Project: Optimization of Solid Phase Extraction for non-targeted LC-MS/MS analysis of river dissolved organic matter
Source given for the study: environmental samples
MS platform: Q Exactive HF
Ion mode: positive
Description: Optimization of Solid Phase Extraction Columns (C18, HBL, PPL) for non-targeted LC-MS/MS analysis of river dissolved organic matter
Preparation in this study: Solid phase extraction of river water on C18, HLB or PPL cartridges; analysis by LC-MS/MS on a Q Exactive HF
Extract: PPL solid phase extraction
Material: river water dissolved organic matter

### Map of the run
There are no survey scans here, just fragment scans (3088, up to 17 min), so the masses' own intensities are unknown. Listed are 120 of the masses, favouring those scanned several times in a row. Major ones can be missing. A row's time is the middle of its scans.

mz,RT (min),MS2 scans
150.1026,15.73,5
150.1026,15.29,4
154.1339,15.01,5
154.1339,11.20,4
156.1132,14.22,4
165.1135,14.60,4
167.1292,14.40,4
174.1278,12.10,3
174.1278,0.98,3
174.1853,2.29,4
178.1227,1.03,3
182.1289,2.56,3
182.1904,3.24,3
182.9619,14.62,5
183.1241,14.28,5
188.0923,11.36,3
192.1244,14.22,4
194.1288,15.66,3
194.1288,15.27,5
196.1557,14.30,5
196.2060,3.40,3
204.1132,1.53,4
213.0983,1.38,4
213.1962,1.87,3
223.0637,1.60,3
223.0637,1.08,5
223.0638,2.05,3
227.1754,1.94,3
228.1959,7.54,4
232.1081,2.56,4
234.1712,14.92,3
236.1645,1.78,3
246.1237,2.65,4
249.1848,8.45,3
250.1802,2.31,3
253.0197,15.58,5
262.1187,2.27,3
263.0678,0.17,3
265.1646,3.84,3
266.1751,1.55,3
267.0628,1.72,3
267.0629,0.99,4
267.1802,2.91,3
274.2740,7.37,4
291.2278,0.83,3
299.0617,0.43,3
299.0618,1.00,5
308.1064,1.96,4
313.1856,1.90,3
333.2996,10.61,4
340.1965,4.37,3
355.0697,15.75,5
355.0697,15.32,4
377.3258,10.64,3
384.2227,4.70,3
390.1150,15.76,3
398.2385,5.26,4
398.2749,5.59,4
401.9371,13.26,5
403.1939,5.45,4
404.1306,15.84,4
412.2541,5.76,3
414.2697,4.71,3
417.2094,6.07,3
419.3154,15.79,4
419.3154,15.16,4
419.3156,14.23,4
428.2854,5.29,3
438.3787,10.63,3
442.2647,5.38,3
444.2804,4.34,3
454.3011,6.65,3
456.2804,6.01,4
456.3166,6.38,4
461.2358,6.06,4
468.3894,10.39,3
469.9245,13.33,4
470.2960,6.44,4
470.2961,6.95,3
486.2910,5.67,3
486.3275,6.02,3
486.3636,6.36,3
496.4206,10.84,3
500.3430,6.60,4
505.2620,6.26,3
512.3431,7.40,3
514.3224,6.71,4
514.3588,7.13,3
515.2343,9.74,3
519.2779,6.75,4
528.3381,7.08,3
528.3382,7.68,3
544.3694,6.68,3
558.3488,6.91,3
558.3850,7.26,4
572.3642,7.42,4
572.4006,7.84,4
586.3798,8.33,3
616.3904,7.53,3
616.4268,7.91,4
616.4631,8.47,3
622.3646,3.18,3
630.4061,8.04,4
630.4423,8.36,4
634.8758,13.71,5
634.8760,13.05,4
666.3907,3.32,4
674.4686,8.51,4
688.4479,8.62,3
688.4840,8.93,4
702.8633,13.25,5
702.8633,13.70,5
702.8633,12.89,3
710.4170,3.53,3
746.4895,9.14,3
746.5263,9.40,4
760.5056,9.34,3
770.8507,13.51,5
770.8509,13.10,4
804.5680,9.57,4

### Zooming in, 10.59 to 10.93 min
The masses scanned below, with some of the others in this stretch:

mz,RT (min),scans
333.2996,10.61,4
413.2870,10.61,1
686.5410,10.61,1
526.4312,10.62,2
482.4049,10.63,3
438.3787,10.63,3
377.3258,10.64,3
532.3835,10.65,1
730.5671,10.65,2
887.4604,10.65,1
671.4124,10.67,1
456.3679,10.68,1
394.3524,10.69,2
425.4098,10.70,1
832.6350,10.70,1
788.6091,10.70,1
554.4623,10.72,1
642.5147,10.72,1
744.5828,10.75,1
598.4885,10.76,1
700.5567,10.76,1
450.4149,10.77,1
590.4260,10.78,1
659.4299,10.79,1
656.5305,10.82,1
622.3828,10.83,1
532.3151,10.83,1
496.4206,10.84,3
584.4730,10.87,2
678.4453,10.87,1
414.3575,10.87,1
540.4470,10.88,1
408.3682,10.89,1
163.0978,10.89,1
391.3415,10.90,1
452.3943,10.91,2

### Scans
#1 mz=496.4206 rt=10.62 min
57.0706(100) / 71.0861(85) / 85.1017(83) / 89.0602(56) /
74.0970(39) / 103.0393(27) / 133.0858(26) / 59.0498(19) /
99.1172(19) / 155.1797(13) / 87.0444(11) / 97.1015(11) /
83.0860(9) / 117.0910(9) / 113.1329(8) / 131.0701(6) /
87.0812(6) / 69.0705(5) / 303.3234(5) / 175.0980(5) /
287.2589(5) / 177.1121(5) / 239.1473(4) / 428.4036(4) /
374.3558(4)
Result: Ion formula C26H58NO7+; adduct and structure open. Estimated probability 0.99. Likely class: Organooxygen compounds.
Fragment ions: 155.1797: C11H23+ | 131.0701: C6H11O3+ | 117.0910: C6H13O2+ | 113.1329: C8H17+ | 103.0393: C4H7O3+ | 99.1172: C7H15+ | 97.1015: C7H13+ | 87.0812: C5H11O+ | 87.0444: C4H7O2+ | 85.1017: C6H13+ | 83.0860: C6H11+ | 71.0861: C5H11+ | 69.0705: C5H9+ | 59.0498: C3H7O+ | 57.0706: C4H9+

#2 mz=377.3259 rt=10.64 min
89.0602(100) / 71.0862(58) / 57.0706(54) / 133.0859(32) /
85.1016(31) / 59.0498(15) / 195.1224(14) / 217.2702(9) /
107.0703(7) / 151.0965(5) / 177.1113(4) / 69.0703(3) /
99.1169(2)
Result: Tentatively 2-[2-[2-(2-tridecoxyethoxy)ethoxy]ethoxy]ethanol, CCCCCCCCCCCCCOCCOCCOCCOCCO or a related isomer (C21H44O5, [M+H]+). Estimated probability 0.58. Likely class: Organooxygen compounds.
Fragment ions: 195.1224: C8H19O5+ | 151.0965: C6H15O4+ | 107.0703: C4H11O3+ | 85.1016: C6H13+ | 71.0862: C5H11+ | 59.0498: C3H7O+ | 57.0706: C4H9+

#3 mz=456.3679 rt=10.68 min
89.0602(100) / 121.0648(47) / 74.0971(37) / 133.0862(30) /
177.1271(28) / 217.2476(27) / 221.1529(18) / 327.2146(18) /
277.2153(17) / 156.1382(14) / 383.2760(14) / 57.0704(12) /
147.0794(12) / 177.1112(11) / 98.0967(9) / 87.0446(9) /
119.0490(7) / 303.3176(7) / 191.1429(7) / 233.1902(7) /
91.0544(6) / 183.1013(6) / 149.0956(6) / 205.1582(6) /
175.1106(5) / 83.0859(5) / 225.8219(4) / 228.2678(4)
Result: Ion formula C26H50NO5+; adduct and structure open. Estimated probability 1.00.
Fragment ions: 233.1902: C16H25O+ | 205.1582: C14H21O+ | 191.1429: C13H19O+ | 183.1013: C10H15O3+ | 177.1271: C12H17O+ | 156.1382: C9H18NO+ | 149.0956: C10H13O+ | 121.0648: C8H9O+ | 119.0490: C8H7O+ | 91.0544: C7H7+ | 87.0446: C4H7O2+ | 83.0859: C6H11+ | 57.0704: C4H9+

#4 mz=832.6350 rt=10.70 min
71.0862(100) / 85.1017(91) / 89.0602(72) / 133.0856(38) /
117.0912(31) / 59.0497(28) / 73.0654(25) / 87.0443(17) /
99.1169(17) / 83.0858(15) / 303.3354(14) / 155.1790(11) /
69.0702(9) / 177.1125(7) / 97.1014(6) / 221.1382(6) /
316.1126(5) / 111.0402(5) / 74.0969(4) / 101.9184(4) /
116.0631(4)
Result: Likely formula C42H86O14 ([M+NH4]+, ion C42H90NO14+). Estimated probability 0.95. Likely class: Organooxygen compounds.
Fragment ions: 221.1382: C10H21O5+ | 177.1125: C8H17O4+ | 155.1790: C11H23+ | 133.0856: C6H13O3+ | 117.0912: C6H13O2+ | 99.1169: C7H15+ | 97.1014: C7H13+ | 89.0602: C4H9O2+ | 87.0443: C4H7O2+ | 85.1017: C6H13+ | 83.0858: C6H11+ | 73.0654: C4H9O+ | 71.0862: C5H11+ | 69.0702: C5H9+ | 59.0497: C3H7O+
Candidates for C42H86O14 [M+NH4]+, with the chance of each: CCCCCCCCCCCCOCC(C)OCC(C)OCC(C)OCC(C)OCCOCCOCCOCCOCCOCCOCCOCCOCCO (in silico) 0.16 | CCCCCCCCCCCCCCCCOCCOCCOCCOCCOCCOCCOCCOCCOCCOCCOCCOCCOCCO 0.06 | none of these 0.78

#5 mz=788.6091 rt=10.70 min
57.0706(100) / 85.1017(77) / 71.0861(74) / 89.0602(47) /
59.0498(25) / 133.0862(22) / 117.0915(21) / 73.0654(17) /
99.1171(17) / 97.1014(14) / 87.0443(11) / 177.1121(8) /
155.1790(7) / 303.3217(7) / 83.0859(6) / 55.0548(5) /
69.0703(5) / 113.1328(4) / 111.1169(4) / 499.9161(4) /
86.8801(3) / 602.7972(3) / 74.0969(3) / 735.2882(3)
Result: Likely formula C40H82O13 ([M+NH4]+, ion C40H86NO13+). Estimated probability 0.94. Likely class: Organooxygen compounds.
Fragment ions: 177.1121: C8H17O4+ | 155.1790: C11H23+ | 133.0862: C6H13O3+ | 117.0915: C6H13O2+ | 113.1328: C8H17+ | 99.1171: C7H15+ | 97.1014: C7H13+ | 89.0602: C4H9O2+ | 87.0443: C4H7O2+ | 85.1017: C6H13+ | 83.0859: C6H11+ | 73.0654: C4H9O+ | 71.0861: C5H11+ | 69.0703: C5H9+ | 59.0498: C3H7O+ | 57.0706: C4H9+ | 55.0548: C4H7+
Candidates for C40H82O13 [M+NH4]+, with the chance of each: CCCCCCCCCCCCOCC(C)OCC(C)OCC(C)OCC(C)OCCOCCOCCOCCOCCOCCOCCOCCO (in silico) 0.17 | CCCCCCCCCCCCCCCCOCCOCCOCCOCCOCCOCCOCCOCCOCCOCCOCCOCCO 0.03 | none of these 0.80

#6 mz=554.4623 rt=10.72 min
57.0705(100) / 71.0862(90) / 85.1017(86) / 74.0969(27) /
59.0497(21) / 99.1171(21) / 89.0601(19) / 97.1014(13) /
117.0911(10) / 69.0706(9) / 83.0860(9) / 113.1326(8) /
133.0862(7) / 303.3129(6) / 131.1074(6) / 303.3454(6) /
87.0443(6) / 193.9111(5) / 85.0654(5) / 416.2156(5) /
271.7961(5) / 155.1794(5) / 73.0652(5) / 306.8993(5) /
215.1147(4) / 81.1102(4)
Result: Ion formula C29H64NO8+; adduct and structure open. Estimated probability 0.99. Likely class: Organooxygen compounds.
Fragment ions: 155.1794: C11H23+ | 131.1074: C7H15O2+ | 117.0911: C6H13O2+ | 113.1326: C8H17+ | 99.1171: C7H15+ | 97.1014: C7H13+ | 87.0443: C4H7O2+ | 85.1017: C6H13+ | 85.0654: C5H9O+ | 83.0860: C6H11+ | 73.0652: C4H9O+ | 71.0862: C5H11+ | 69.0706: C5H9+ | 59.0497: C3H7O+ | 57.0705: C4H9+

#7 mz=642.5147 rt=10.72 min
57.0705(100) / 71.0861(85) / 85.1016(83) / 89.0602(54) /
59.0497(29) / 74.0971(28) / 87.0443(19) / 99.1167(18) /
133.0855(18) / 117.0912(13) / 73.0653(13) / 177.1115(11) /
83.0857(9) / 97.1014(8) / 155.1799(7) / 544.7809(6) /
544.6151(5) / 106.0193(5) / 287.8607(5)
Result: Ion formula C33H72NO10+; adduct and structure open. Estimated probability 0.98. Likely class: Organooxygen compounds.
Fragment ions: 177.1115: C8H17O4+ | 155.1799: C11H23+ | 133.0855: C6H13O3+ | 117.0912: C6H13O2+ | 99.1167: C7H15+ | 97.1014: C7H13+ | 89.0602: C4H9O2+ | 87.0443: C4H7O2+ | 85.1016: C6H13+ | 83.0857: C6H11+ | 73.0653: C4H9O+ | 71.0861: C5H11+ | 59.0497: C3H7O+ | 57.0705: C4H9+

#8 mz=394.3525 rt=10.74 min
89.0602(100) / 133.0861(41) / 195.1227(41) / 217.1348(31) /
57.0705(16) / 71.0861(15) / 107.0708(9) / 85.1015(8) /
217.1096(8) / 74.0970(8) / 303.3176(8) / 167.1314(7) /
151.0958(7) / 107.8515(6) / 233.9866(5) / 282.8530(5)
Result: Appears at about the same time as scan 2, and together they fit one molecule, C21H44O5, as [M+H]+ there and [M+NH4]+ here. The ion is then C21H48NO5+.
Fragment ions: 195.1227: C8H19O5+ | 151.0958: C6H15O4+ | 107.0708: C4H11O3+ | 85.1015: C6H13+ | 71.0861: C5H11+ | 57.0705: C4H9+
Candidates for C21H44O5 [M+NH4]+, with the chance of each: 2-[2-[2-(2-tridecoxyethoxy)ethoxy]ethoxy]ethanol, CCCCCCCCCCCCCOCCOCCOCCOCCO 0.13 | 2-[2-[2-(2-tridecan-7-yloxyethoxy)ethoxy]ethoxy]ethanol, CCCCCCC(CCCCCC)OCCOCCOCCOCCO 0.06 | CCCCCCCCCCCC(C)OCCOCCOCCOCCO (in silico) 0.04 | none of these 0.77

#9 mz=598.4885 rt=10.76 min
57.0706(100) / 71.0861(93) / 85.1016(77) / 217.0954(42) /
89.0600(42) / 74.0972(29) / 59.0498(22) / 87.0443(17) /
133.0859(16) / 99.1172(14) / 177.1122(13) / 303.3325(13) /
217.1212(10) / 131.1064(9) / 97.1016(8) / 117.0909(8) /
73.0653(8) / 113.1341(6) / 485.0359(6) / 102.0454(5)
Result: Ion formula C31H68NO9+; adduct and structure open. Estimated probability 1.00. Likely class: Organooxygen compounds.
Fragment ions: 131.1064: C7H15O2+ | 117.0909: C6H13O2+ | 99.1172: C7H15+ | 97.1016: C7H13+ | 87.0443: C4H7O2+ | 85.1016: C6H13+ | 73.0653: C4H9O+ | 71.0861: C5H11+ | 59.0498: C3H7O+ | 57.0706: C4H9+

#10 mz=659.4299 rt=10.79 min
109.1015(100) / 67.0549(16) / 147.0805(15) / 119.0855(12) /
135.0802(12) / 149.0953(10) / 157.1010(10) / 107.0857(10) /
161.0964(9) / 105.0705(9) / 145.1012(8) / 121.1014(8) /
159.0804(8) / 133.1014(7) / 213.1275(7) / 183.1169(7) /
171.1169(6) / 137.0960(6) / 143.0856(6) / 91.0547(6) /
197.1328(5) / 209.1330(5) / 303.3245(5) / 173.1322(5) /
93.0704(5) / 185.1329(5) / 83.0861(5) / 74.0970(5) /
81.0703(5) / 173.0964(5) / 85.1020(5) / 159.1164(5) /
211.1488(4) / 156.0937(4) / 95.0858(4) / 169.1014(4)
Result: [M+H]+ of Fucoxanthin (C42H58O6); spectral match. CC(=O)OC1CC(C)(C)C(=C=CC(C)=CC=CC(C)=CC=CC=C(C)C=CC=C(C)C(=O)CC23OC2(C)CC(O)CC3(C)C)C(C)(O)C1. Class: Lipids and lipid-like molecules / Prenol lipids.
Fragment ions: 213.1275: C15H17O+ | 211.1488: C16H19+ | 209.1330: C16H17+ | 197.1328: C15H17+ | 185.1329: C14H17+ | 183.1169: C14H15+ | 173.1322: C13H17+ | 173.0964: C12H13O+ | 171.1169: C13H15+ | 169.1014: C13H13+ | 161.0964: C11H13O+ | 159.1164: C12H15+ | 159.0804: C11H11O+ | 157.1010: C12H13+ | 147.0805: C10H11O+ | 145.1012: C11H13+ | 143.0856: C11H11+ | 137.0960: C9H13O+ | 135.0802: C9H11O+ | 133.1014: C10H13+ | 121.1014: C9H13+ | 119.0855: C9H11+ | 109.1015: C8H13+ | 107.0857: C8H11+ | 105.0705: C8H9+ | 95.0858: C7H11+ | 93.0704: C7H9+ | 91.0547: C7H7+ | 83.0861: C6H11+ | 81.0703: C6H9+ | 67.0549: C5H7+

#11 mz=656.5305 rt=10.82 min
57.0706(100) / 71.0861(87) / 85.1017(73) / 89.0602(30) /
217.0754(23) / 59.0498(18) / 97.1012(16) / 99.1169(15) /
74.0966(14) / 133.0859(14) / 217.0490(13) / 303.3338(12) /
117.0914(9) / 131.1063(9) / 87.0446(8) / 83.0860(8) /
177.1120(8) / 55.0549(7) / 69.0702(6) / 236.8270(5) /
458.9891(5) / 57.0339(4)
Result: Likely formula C34H70O10 ([M+NH4]+, ion C34H74NO10+). Estimated probability 0.96. Likely class: Organooxygen compounds.
Fragment ions: 131.1063: C7H15O2+ | 117.0914: C6H13O2+ | 99.1169: C7H15+ | 97.1012: C7H13+ | 87.0446: C4H7O2+ | 85.1017: C6H13+ | 83.0860: C6H11+ | 71.0861: C5H11+ | 69.0702: C5H9+ | 59.0498: C3H7O+ | 57.0706: C4H9+ | 57.0339: C3H5O+ | 55.0549: C4H7+
Candidates for C34H70O10 [M+NH4]+, with the chance of each: CCCCCCCCCCCCOCC(C)OCC(C)OCC(C)OCC(C)OCCOCCOCCOCCOCCO 0.26 | CCCCCCCCCCCCCOCC(C)OCC(C)OCC(C)OCCOCCOCCOCCOCCOCCO 0.06 | none of these 0.68

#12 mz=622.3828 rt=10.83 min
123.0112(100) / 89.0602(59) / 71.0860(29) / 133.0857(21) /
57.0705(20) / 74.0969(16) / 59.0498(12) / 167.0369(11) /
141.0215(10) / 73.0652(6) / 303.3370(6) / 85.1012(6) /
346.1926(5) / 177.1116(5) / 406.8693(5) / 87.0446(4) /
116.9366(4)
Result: Tentative composition C27H60NO12S+. The call may need more than this one scan. Estimated probability 0.64.
Fragment ions: 177.1116: C8H17O4+ | 167.0369: C5H11O4S+ | 141.0215: C3H9O4S+ | 133.0857: C6H13O3+ | 123.0112: C3H7O3S+ | 89.0602: C4H9O2+ | 87.0446: C4H7O2+ | 85.1012: C6H13+ | 73.0652: C4H9O+ | 71.0860: C5H11+ | 59.0498: C3H7O+ | 57.0705: C4H9+

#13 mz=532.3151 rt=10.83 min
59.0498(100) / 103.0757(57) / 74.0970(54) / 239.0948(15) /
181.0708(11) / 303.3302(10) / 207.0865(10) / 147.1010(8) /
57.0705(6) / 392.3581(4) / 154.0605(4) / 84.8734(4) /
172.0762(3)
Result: By mass alone: 103.0757 C5H11O2+, 74.0970 C4H12N+. Formula: undetermined. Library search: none.

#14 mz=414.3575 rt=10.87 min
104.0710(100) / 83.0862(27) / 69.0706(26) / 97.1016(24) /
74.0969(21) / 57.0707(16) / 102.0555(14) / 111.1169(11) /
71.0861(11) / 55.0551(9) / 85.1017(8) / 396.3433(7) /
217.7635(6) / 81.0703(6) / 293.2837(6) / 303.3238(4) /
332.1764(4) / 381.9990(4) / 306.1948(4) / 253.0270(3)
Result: Ion formula C24H48NO4+; adduct and structure open. Estimated probability 0.99. Likely class: Carboxylic acids and derivatives.
Fragment ions: 293.2837: C20H37O+ | 111.1169: C8H15+ | 104.0710: C4H10NO2+ | 102.0555: C4H8NO2+ | 97.1016: C7H13+ | 85.1017: C6H13+ | 83.0862: C6H11+ | 81.0703: C6H9+ | 74.0969: C4H12N+ | 71.0861: C5H11+ | 69.0706: C5H9+ | 57.0707: C4H9+ | 55.0551: C4H7+

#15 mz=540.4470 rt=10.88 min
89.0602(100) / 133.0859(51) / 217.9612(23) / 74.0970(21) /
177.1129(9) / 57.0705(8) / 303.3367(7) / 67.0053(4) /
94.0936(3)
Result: Ion formula C28H62NO8+; adduct and structure open. Estimated probability 0.94. Likely class: Organooxygen compounds.
Fragment ions: 57.0705: C4H9+

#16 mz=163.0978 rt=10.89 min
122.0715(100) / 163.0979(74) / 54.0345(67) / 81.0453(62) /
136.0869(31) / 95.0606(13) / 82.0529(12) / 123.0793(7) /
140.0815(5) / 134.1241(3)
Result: Ion formula C8H11N4+; adduct and structure open. Estimated probability 1.00.
Fragment ions: 163.0979: precursor | 136.0869: C7H10N3+ loss of HCN | 122.0715: C6H8N3+ loss of C2H3N | 95.0606: C5H7N2+ loss of C3H4N2 | 81.0453: C4H5N2+ loss of C4H6N2 | 54.0345: C3H4N+

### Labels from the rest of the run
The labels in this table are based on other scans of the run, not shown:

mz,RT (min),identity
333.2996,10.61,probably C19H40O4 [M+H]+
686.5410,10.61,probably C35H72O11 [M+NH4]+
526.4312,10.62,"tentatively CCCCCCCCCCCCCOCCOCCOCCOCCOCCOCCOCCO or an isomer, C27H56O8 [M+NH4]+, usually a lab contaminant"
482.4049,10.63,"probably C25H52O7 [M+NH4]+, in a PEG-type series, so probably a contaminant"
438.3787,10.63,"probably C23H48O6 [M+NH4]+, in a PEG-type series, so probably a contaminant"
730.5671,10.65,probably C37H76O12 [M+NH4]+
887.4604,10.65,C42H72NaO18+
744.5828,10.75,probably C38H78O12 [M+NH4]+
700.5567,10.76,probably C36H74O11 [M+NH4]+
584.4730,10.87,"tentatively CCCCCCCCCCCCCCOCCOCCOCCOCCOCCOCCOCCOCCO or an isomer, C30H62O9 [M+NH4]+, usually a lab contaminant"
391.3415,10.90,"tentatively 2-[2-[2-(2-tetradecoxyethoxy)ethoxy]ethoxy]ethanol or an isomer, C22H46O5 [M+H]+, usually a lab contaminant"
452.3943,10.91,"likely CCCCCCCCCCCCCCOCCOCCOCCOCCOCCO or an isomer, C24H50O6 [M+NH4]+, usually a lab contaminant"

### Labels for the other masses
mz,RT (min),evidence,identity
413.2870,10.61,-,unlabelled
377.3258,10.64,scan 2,"tentatively 2-[2-[2-(2-tridecoxyethoxy)ethoxy]ethoxy]ethanol or an isomer, C21H44O5 [M+H]+, usually a lab contaminant"
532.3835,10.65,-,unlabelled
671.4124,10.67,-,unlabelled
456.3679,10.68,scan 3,C26H50NO5+
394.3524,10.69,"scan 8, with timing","probably [M+NH4]+ of the molecule that gives 377.3258 (C21H44O5), usually a lab contaminant"
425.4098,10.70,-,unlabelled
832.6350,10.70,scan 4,probably C42H86O14 [M+NH4]+
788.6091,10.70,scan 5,probably C40H82O13 [M+NH4]+
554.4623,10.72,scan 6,C29H64NO8+
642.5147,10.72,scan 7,C33H72NO10+
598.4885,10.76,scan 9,C31H68NO9+
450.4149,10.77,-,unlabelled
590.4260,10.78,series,"probably a PEG-type polymer or detergent, one of a series with steps of C2H4O"
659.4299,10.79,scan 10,"putatively Fucoxanthin, C42H58O6 [M+H]+"
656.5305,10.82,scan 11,probably C34H70O10 [M+NH4]+
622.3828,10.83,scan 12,tentatively C27H60NO12S+
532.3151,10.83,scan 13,unlabelled
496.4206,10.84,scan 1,"C26H58NO7+, in a PEG-type series, so probably a contaminant"
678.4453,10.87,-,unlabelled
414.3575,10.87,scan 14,C24H48NO4+
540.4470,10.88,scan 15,"C28H62NO8+, in a PEG-type series, so probably a contaminant"
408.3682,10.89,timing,"probably [M+NH4]+ of the molecule that gives 391.3415 (C22H46O5), usually a lab contaminant"
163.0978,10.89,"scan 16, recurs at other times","C8H11N4+ (perhaps background, or a peak's tail)"

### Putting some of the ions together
- At 10.64 min, 2 masses probably come from one molecule, tentatively 2-[2-[2-(2-tridecoxyethoxy)ethoxy]ethoxy]ethanol or an isomer (C21H44O5), usually a lab contaminant: 377.3258 [M+H]+ and 394.3524 [M+NH4]+.
- At 10.90 min, 2 masses probably come from one molecule, tentatively 2-[2-[2-(2-tetradecoxyethoxy)ethoxy]ethoxy]ethanol or an isomer (C22H46O5), usually a lab contaminant: 391.3415 [M+H]+ and 408.3682 [M+NH4]+.